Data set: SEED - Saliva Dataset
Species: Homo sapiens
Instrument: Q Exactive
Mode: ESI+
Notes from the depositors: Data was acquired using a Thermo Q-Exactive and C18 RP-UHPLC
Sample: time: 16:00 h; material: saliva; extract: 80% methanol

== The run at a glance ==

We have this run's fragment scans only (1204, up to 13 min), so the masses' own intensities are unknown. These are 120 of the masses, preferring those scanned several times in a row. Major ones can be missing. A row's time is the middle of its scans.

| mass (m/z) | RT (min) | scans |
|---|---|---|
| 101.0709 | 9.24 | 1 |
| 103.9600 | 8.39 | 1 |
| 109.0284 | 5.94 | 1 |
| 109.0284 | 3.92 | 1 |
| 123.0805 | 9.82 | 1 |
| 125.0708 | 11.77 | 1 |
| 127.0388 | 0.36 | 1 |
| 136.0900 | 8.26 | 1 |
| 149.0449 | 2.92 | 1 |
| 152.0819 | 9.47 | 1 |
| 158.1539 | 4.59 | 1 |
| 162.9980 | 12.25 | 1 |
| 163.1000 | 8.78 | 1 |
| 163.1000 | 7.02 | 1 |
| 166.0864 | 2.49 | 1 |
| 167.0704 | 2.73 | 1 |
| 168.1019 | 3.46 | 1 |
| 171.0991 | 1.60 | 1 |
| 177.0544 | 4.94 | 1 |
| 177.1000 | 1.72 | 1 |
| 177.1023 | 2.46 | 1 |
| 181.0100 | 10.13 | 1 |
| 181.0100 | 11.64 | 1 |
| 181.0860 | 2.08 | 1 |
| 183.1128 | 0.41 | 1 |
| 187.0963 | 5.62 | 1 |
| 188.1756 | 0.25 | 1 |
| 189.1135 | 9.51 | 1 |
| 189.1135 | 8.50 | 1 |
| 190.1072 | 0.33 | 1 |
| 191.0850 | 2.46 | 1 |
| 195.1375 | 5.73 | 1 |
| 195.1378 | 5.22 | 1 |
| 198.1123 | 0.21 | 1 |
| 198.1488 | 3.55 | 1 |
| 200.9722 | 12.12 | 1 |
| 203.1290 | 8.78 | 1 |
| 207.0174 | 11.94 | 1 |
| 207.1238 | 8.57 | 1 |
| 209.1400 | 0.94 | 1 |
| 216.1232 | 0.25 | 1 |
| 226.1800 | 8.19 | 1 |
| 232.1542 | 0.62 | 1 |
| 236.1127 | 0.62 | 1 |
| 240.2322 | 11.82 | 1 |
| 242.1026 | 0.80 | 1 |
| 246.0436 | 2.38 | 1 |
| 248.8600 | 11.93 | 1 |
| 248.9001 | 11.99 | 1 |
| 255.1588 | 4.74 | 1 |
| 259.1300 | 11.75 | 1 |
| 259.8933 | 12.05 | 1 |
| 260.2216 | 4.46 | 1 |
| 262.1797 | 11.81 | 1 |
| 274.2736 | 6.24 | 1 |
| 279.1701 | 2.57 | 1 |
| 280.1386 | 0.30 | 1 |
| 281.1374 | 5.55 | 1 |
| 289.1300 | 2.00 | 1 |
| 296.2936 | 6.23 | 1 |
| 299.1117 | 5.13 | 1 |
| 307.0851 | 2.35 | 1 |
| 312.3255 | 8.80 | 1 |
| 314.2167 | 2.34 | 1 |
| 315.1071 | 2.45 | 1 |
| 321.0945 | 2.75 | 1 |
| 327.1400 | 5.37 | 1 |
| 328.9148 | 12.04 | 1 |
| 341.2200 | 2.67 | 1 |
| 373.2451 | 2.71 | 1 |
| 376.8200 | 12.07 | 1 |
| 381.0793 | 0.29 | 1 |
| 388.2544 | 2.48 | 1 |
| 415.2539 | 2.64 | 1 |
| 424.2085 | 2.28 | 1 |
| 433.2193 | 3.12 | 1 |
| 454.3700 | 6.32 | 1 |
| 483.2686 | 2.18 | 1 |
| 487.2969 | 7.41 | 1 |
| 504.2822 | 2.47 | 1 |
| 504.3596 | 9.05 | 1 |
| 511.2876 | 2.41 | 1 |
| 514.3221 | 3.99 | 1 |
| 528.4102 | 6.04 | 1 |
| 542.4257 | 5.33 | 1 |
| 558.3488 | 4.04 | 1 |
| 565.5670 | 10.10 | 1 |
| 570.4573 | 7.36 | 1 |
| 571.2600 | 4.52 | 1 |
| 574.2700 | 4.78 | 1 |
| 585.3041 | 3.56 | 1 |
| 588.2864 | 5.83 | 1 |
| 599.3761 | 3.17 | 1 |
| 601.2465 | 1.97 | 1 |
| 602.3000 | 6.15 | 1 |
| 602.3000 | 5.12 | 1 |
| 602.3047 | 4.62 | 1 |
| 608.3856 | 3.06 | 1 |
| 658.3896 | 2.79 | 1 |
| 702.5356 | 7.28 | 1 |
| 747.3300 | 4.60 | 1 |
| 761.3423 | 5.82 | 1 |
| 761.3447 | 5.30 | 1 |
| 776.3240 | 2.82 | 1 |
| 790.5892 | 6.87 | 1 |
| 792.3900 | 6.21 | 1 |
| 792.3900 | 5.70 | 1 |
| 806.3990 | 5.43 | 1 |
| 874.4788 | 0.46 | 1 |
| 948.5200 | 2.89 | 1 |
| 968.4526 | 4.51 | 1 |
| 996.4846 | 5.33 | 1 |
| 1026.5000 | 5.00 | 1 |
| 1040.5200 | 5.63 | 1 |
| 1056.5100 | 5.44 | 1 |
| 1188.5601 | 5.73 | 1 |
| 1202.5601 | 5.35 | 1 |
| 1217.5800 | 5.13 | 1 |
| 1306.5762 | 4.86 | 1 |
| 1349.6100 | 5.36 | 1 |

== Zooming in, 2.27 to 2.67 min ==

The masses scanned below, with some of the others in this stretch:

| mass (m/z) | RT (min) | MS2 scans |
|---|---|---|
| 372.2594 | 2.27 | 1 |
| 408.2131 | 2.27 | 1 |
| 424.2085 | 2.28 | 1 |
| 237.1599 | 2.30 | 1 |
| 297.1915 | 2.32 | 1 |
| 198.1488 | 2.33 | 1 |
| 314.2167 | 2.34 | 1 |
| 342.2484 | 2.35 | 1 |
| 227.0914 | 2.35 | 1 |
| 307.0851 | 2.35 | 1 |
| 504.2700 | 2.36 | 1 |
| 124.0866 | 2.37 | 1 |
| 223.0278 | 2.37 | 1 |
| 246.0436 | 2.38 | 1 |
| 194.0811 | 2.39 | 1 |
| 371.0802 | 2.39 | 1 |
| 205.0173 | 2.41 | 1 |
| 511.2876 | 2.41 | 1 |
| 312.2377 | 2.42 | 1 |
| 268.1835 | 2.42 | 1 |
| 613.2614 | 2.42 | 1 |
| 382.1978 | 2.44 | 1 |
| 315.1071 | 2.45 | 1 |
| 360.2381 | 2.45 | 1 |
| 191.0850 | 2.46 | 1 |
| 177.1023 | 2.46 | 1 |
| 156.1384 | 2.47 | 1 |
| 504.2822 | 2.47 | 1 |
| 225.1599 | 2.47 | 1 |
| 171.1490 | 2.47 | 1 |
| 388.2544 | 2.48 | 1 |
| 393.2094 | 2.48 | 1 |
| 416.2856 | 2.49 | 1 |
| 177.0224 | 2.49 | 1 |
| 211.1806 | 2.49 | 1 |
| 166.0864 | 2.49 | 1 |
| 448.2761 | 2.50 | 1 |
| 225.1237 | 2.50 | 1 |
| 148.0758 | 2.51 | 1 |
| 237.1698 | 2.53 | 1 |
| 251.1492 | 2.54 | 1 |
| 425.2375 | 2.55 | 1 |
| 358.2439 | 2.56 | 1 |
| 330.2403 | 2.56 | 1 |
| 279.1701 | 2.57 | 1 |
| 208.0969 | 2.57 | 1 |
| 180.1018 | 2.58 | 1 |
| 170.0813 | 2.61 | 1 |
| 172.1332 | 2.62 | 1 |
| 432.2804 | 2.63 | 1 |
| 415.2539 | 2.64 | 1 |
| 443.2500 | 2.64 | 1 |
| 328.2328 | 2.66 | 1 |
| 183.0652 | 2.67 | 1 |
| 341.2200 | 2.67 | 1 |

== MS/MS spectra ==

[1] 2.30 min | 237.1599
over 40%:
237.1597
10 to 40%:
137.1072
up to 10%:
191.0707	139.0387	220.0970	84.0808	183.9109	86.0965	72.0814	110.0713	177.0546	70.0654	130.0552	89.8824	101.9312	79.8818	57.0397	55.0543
Tentative composition C13H21N2O2+.

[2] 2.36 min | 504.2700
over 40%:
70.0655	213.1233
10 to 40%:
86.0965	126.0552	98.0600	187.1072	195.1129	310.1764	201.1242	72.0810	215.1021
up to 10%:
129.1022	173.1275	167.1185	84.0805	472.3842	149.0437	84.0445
Formula candidates: C26H38N3O7+ 0.33. Fragments with one fitting formula: 167.1185 C9H15N2O+, 129.1022 C6H13N2O+, 126.0552 C6H8NO2+, 98.0600 C5H8NO+, 86.0965 C5H12N+, 84.0805 C5H10N+, 84.0445 C4H6NO+, 72.0810 C4H10N+, 70.0655 C4H8N+. Possible markers: 86.0965 (leucine or isoleucine immonium), 70.0655 (proline immonium).

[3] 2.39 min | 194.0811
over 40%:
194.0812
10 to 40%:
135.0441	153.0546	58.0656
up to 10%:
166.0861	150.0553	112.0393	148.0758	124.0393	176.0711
The ion is C10H12NO3+. Confidence 0.99.
Annotated peaks: 194.0812: C10H12NO3+ (precursor); 176.0711: C10H10NO2+ loss of H2O; 166.0861: C9H12NO2+ loss of CO; 153.0546: C8H9O3+ loss of C2H3N; 150.0553: C8H8NO2+ loss of C2H4O; 148.0758: C9H10NO+ loss of CH2O2; 135.0441: C8H7O2+ loss of C2H5NO; 124.0393: C6H6NO2+ loss of C4H6O; 112.0393: C5H6NO2+ loss of C5H6O; 58.0656: C3H8N+

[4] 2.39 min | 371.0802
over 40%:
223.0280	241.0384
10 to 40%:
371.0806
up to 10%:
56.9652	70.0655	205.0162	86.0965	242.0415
Likely metal adduct ion. Confidence 0.79.

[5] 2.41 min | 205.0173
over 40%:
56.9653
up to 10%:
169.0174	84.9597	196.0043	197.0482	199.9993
Probably not a sample metabolite as such: calcium adduct ion, CaC9H9O3+. Confidence 0.87.

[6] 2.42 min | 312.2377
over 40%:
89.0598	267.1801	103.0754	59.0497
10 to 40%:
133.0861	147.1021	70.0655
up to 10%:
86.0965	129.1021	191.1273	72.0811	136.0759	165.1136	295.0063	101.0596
Likely formula C14H30O6 ([M+NH4]+, ion C14H34NO6+). This scan alone may not settle the call. Confidence 0.77.
Annotated peaks: 267.1801: C12H27O6+ loss of C2H7N; 147.1021: C7H15O3+; 133.0861: C6H13O3+; 103.0754: C5H11O2+; 101.0596: C5H9O2+; 89.0598: C4H9O2+; 59.0497: C3H7O+

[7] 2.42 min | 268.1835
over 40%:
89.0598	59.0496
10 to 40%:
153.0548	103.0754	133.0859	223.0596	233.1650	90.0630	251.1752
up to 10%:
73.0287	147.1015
Likely formula C12H26O6 ([M+H]+, ion C12H27O6+). Confidence 0.88. Likely class: Organooxygen compounds. What was isolated is the M+1 isotope of that ion.

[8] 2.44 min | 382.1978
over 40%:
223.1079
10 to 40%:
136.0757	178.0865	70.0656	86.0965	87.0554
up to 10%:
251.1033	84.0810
[M+H]+ of C18H27N3O6; a weak lead is Ser-Tyr-Ile, CCC(C)C(NC(=O)C(Cc1ccc(O)cc1)NC(=O)C(N)CO)C(=O)O or something close to it. Confidence 0.52. Likely class: Polypeptides.
Annotated peaks: 251.1033: C12H15N2O4+; 223.1079: C11H15N2O3+; 178.0865: C10H12NO2+; 136.0757: C8H10NO+; 87.0554: C3H7N2O+; 86.0965: C5H12N+; 84.0810: C5H10N+; 70.0656: C4H8N+
Structure candidates for C18H27N3O6 [M+H]+, most likely first: 0.18 Ser-Tyr-Ile, CCC(C)C(NC(=O)C(Cc1ccc(O)cc1)NC(=O)C(N)CO)C(=O)O; 0.13 Ser-Tyr-Leu, CC(C)CC(NC(=O)C(Cc1ccc(O)cc1)NC(=O)C(N)CO)C(=O)O; 0.69 other

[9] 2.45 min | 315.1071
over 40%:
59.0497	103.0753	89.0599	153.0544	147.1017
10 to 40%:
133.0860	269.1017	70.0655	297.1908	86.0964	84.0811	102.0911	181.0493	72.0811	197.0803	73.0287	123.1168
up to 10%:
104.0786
Losses from the precursor: CH2O2 to 269.1017, C6H10O5 to 153.0544. Fragments with one fitting formula: 153.0544 C8H9O3+, 147.1017 C7H15O3+, 133.0860 C6H13O3+, 123.1168 C9H15+, 103.0753 C5H11O2+, 102.0911 C5H12NO+, 89.0599 C4H9O2+, 86.0964 C5H12N+, 84.0811 C5H10N+, 73.0287 C3H5O2+, 72.0811 C4H10N+, 70.0655 C4H8N+, 59.0497 C3H7O+. Possible markers: 133.0860 (polyethylene glycol unit), 89.0599 (polyethylene glycol unit), 86.0964 (leucine or isoleucine immonium).

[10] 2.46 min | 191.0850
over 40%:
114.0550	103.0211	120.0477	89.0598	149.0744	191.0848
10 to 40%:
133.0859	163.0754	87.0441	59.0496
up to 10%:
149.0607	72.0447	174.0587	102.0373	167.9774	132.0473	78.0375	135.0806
Likely formula C7H14N2O2S ([M+H]+, ion C7H15N2O2S+). Confidence 0.94. Likely class: Carboxylic acids and derivatives.
Annotated peaks: 191.0848: C7H15N2O2S+ (precursor); 174.0587: C7H12NO2S+ loss of NH3; 149.0744: C5H13N2OS+ loss of C2H2O; 132.0473: C5H10NOS+ loss of C2H5NO; 120.0477: C4H10NOS+ loss of C3H5NO; 114.0550: C5H8NO2+ loss of C2H7NS; 103.0211: C4H7OS+ loss of C3H8N2O; 102.0373: C4H8NS+ loss of C3H7NO2; 87.0441: C4H7O2+; 78.0375: C2H8NS+; 72.0447: C3H6NO+; 59.0496: C3H7O+

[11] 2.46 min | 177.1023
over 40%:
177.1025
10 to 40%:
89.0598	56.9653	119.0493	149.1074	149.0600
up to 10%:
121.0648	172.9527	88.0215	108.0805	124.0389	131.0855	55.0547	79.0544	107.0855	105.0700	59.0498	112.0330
Tentative composition C10H13N2O+. This scan alone may not settle the call.

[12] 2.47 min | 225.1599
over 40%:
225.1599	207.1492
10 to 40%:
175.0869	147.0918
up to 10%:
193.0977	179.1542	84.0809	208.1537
Likely formula C12H20N2O2 ([M+H]+, ion C12H21N2O2+). Confidence 0.75.
Annotated peaks: 225.1599: C12H21N2O2+ (precursor); 207.1492: C12H19N2O+ loss of H2O; 179.1542: C11H19N2+ loss of CH2O2; 147.0918: C9H11N2+; 84.0809: C5H10N+

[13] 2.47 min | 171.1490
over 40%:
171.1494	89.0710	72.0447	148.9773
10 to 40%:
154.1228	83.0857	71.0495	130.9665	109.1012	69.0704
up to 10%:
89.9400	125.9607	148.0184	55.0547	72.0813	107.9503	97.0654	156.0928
Likely formula C9H18N2O ([M+H]+, ion C9H19N2O+). Confidence 0.86.
Annotated peaks: 171.1494: C9H19N2O+ (precursor); 154.1228: C9H16NO+ loss of NH3; 109.1012: C8H13+ loss of CH6N2O; 97.0654: C6H9O+ loss of C3H10N2; 89.0710: C3H9N2O+ loss of C6H10; 83.0857: C6H11+ loss of C3H8N2O; 72.0813: C4H10N+ loss of C5H9NO; 72.0447: C3H6NO+ loss of C6H13N; 71.0495: C4H7O+; 69.0704: C5H9+; 55.0547: C4H7+
Structure candidates for C9H18N2O [M+H]+, most likely first: 0.48 3-Cyclohexyl-1,1-dimethylurea, CN(C)C(=O)NC1CCCCC1; 0.52 other

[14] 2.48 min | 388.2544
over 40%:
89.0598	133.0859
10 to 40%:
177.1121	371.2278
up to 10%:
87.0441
Octaethylene glycol, OCCOCCOCCOCCOCCOCCOCCOCCO; C16H34O9, [M+NH4]+. No standard was run. Confidence 0.90. Likely class: Organooxygen compounds.
Annotated peaks: 371.2278: C16H35O9+ loss of NH3; 177.1121: C8H17O4+ (*CCOCCOCCOCCO); 133.0859: C6H13O3+ (*CCOCCOCCO); 89.0598: C4H9O2+ (*CCOCCO); 87.0441: C4H7O2+
Structure candidates for C16H34O9 [M+NH4]+, most likely first: 0.90 Octaethylene glycol, OCCOCCOCCOCCOCCOCCOCCOCCO; 0.10 other

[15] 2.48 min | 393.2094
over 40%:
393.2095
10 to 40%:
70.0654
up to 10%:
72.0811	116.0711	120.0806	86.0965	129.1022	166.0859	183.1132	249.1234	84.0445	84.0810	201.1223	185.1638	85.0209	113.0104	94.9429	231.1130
Elutes with scan 14, and together they fit one molecule, C16H34O9, as [M+NH4]+ there and [M+Na]+ here. From this scan alone: Formula candidates: C14H29N6O7+ 0.17. Fragments with one fitting formula: 129.1022 C6H13N2O+, 120.0806 C8H10N+, 116.0711 C5H10NO2+, 86.0965 C5H12N+, 84.0810 C5H10N+, 84.0445 C4H6NO+, 72.0811 C4H10N+, 70.0654 C4H8N+. Possible markers: 120.0806 (phenylalanine immonium), 86.0965 (leucine or isoleucine immonium), 84.0445 (glutamate or glutamine fragment).

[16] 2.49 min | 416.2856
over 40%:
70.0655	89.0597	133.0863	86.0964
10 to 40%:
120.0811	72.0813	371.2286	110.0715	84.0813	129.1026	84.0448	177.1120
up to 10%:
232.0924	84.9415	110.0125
Tentative composition C18H42NO9+. Confidence 0.81. Likely class: Organooxygen compounds. This scan alone may not settle the call.
Annotated peaks: 371.2286: C16H35O9+ loss of C2H7N; 177.1120: C8H17O4+; 133.0863: C6H13O3+; 89.0597: C4H9O2+

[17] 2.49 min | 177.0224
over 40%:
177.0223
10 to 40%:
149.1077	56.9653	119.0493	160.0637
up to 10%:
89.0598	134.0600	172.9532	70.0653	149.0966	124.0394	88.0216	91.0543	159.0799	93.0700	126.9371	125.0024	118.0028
Fragments with one fitting formula: 89.0598 C4H9O2+. Possible markers: 89.0598 (polyethylene glycol unit).

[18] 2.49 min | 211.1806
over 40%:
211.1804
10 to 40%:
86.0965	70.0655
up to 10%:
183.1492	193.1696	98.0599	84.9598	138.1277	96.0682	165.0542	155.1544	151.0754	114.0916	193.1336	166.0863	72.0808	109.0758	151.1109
Tentative composition C12H23N2O+. Confidence 0.88.
Annotated peaks: 211.1804: C12H23N2O+ (precursor); 193.1696: C12H21N2+ loss of H2O; 183.1492: C10H19N2O+ loss of C2H4; 155.1544: C9H19N2+ loss of C3H4O; 151.1109: C10H15O+ loss of C2H8N2; 138.1277: C9H16N+ loss of C3H7NO; 114.0916: C6H12NO+ loss of C6H11N; 109.0758: C6H9N2+; 98.0599: C5H8NO+; 86.0965: C5H12N+; 72.0808: C4H10N+; 70.0655: C4H8N+

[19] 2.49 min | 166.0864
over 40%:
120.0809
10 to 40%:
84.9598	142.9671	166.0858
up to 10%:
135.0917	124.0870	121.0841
Likely Phenylalanine, NC(Cc1ccccc1)C(=O)O (C9H11NO2, [M+H]+). This scan alone may not settle the call. Confidence 0.74.
Annotated peaks: 166.0858: C9H12NO2+ (precursor); 120.0809: C8H10N+ phenylalanine immonium
Structure candidates for C9H11NO2 [M+H]+, most likely first: 0.74 Phenylalanine, NC(Cc1ccccc1)C(=O)O; 0.26 other

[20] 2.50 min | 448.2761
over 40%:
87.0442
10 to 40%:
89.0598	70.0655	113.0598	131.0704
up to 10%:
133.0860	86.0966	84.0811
Fragments with one fitting formula: 133.0860 C6H13O3+, 131.0704 C6H11O3+, 113.0598 C6H9O2+, 89.0598 C4H9O2+, 87.0442 C4H7O2+, 86.0966 C5H12N+, 70.0655 C4H8N+. Possible markers: 89.0598 (polyethylene glycol unit), 70.0655 (proline immonium).

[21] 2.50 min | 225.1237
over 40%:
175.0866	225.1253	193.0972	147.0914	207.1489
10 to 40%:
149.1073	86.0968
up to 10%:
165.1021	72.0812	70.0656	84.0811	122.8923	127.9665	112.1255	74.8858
Formula candidates: C11H17N2O3+ 0.50. Top candidate: [M+H]+ of C11H16N2O3. Under C11H17N2O3+: fragments: 193.0972 C10H13N2O2+, 175.0866 C10H11N2O+, 165.1021 C9H13N2O+, 149.1073 C9H13N2+, 147.0914 C9H11N2+, 86.0968 C5H12N+, 84.0811 C5H10N+, 72.0812 C4H10N+, 70.0656 C4H8N+. Losses from the precursor: CH4O to 193.0972.

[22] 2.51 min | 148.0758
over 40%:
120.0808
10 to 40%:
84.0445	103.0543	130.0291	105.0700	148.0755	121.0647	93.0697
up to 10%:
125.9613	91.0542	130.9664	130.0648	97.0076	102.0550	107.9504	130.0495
The ion is C9H10NO+. Confidence 1.00.
Annotated peaks: 148.0755: C9H10NO+ (precursor); 130.0648: C9H8N+ loss of H2O; 121.0647: C8H9O+ loss of HCN; 120.0808: C8H10N+ loss of CO; 105.0700: C8H9+ loss of HNCO; 103.0543: C8H7+ loss of CH3NO; 93.0697: C7H9+ loss of C2HNO; 91.0542: C7H7+ loss of C2H3NO; 84.0445: C4H6NO+ loss of C5H4
Structure candidates for C9H11NO2 [M+H-H2O]+, most likely first: 0.18 Phenylalanine, NC(Cc1ccccc1)C(=O)O; 0.82 other

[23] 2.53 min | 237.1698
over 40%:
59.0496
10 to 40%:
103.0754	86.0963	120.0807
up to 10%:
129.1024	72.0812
Fragments with one fitting formula: 129.1024 C6H13N2O+, 120.0807 C8H10N+, 103.0754 C5H11O2+, 86.0963 C5H12N+, 59.0496 C3H7O+.

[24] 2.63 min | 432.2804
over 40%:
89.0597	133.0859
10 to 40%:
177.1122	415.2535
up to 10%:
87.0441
Likely Nonaethylene glycol, OCCOCCOCCOCCOCCOCCOCCOCCOCCO (C18H38O10, [M+NH4]+). Confidence 0.88.
Annotated peaks: 415.2535: C18H39O10+ loss of NH3; 177.1122: C8H17O4+ (*CCOCCOCCOCCO); 133.0859: C6H13O3+ (*CCOCCOCCO); 89.0597: C4H9O2+ (*CCOCCO); 87.0441: C4H7O2+
Structure candidates for C18H38O10 [M+NH4]+, most likely first: 0.88 Nonaethylene glycol, OCCOCCOCCOCCOCCOCCOCCOCCOCCO; 0.12 other

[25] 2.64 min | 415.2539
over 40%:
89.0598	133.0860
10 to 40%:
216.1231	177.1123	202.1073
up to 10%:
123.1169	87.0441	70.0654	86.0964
Appears at about the same time as scan 24, and the two masses fit one molecule, C18H38O10, as [M+NH4]+ there and [M+H]+ here. Likely Nonaethylene glycol, OCCOCCOCCOCCOCCOCCOCCOCCOCCO (C18H38O10, [M+H]+). Confidence 0.74.
Annotated peaks: 177.1123: C8H17O4+ (*CCOCCOCCOCCO); 133.0860: C6H13O3+ (*CCOCCOCCO); 123.1169: C9H15+; 89.0598: C4H9O2+ (*CCOCCO); 87.0441: C4H7O2+
Structure candidates for C18H38O10 [M+H]+, most likely first: 0.74 Nonaethylene glycol, OCCOCCOCCOCCOCCOCCOCCOCCOCCO; 0.26 other

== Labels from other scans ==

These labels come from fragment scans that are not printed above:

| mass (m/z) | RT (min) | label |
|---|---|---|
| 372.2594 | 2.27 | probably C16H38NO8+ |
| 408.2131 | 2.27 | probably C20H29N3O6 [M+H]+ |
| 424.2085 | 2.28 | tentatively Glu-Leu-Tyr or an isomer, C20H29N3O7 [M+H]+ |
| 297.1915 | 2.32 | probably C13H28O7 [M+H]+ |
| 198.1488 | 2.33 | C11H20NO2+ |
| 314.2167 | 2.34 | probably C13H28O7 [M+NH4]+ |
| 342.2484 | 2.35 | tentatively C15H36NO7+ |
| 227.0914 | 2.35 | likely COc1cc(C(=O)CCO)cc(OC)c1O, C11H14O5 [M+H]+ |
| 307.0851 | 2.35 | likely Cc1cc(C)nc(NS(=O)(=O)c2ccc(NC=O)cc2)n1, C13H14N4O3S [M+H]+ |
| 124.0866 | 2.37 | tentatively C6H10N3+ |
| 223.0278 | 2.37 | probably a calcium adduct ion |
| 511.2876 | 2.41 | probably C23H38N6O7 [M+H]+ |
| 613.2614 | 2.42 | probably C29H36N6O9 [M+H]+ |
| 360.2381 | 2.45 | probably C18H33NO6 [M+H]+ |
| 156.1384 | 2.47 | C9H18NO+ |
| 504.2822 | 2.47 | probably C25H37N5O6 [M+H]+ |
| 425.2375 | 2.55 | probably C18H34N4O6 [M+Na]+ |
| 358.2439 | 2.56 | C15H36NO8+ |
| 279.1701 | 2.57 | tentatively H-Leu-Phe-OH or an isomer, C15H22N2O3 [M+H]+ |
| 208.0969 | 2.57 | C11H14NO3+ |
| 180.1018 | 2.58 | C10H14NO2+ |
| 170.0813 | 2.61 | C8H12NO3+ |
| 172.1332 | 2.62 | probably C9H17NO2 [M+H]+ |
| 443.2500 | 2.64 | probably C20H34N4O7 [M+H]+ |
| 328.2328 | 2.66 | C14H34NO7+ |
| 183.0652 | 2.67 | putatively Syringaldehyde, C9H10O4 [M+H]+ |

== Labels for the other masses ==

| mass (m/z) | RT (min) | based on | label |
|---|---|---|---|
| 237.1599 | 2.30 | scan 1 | tentatively C13H21N2O2+ |
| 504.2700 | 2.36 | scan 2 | unknown |
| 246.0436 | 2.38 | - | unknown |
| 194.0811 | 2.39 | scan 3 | C10H12NO3+ |
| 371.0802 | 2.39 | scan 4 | probably a metal adduct ion |
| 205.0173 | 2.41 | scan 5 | probably a calcium adduct ion |
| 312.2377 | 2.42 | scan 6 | probably C14H30O6 [M+NH4]+ |
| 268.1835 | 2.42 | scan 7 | perhaps an isotope peak of C12H27O6+ |
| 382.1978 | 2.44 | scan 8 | tentatively Ser-Tyr-Ile or an isomer, C18H27N3O6 [M+H]+ |
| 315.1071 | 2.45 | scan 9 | unknown |
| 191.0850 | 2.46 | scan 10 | probably C7H14N2O2S [M+H]+ |
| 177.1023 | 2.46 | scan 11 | tentatively C10H13N2O+ |
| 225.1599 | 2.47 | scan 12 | probably C12H20N2O2 [M+H]+ |
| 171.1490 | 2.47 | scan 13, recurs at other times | probably C9H18N2O [M+H]+ (perhaps background, or a peak's tail) |
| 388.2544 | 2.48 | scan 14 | Octaethylene glycol, C16H34O9 [M+NH4]+, usually a lab contaminant |
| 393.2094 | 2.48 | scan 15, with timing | probably [M+Na]+ of the molecule that gives 388.2544 (Octaethylene glycol), usually a lab contaminant |
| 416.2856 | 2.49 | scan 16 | tentatively C18H42NO9+ |
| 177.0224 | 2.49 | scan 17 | unknown |
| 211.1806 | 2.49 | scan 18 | tentatively C12H23N2O+ |
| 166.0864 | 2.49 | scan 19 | likely Phenylalanine, C9H11NO2 [M+H]+ |
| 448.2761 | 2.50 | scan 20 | unknown |
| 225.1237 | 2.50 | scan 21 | unknown |
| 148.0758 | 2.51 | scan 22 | C9H10NO+ |
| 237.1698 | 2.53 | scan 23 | unknown |
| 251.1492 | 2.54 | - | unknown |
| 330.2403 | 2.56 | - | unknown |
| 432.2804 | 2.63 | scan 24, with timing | probably [M+NH4]+ of the molecule that gives 415.2539 (likely Nonaethylene glycol), usually a lab contaminant |
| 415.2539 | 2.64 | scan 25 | likely Nonaethylene glycol, C18H38O10 [M+H]+, usually a lab contaminant |
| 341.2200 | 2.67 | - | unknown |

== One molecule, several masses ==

- At 2.48 min, 2 masses probably come from one molecule, Octaethylene glycol (C16H34O9), usually a lab contaminant: 388.2544 [M+NH4]+ and 393.2094 [M+Na]+.
- At 2.64 min, 2 masses probably come from one molecule, likely Nonaethylene glycol (C18H38O10), usually a lab contaminant: 415.2539 [M+H]+ and 432.2804 [M+NH4]+.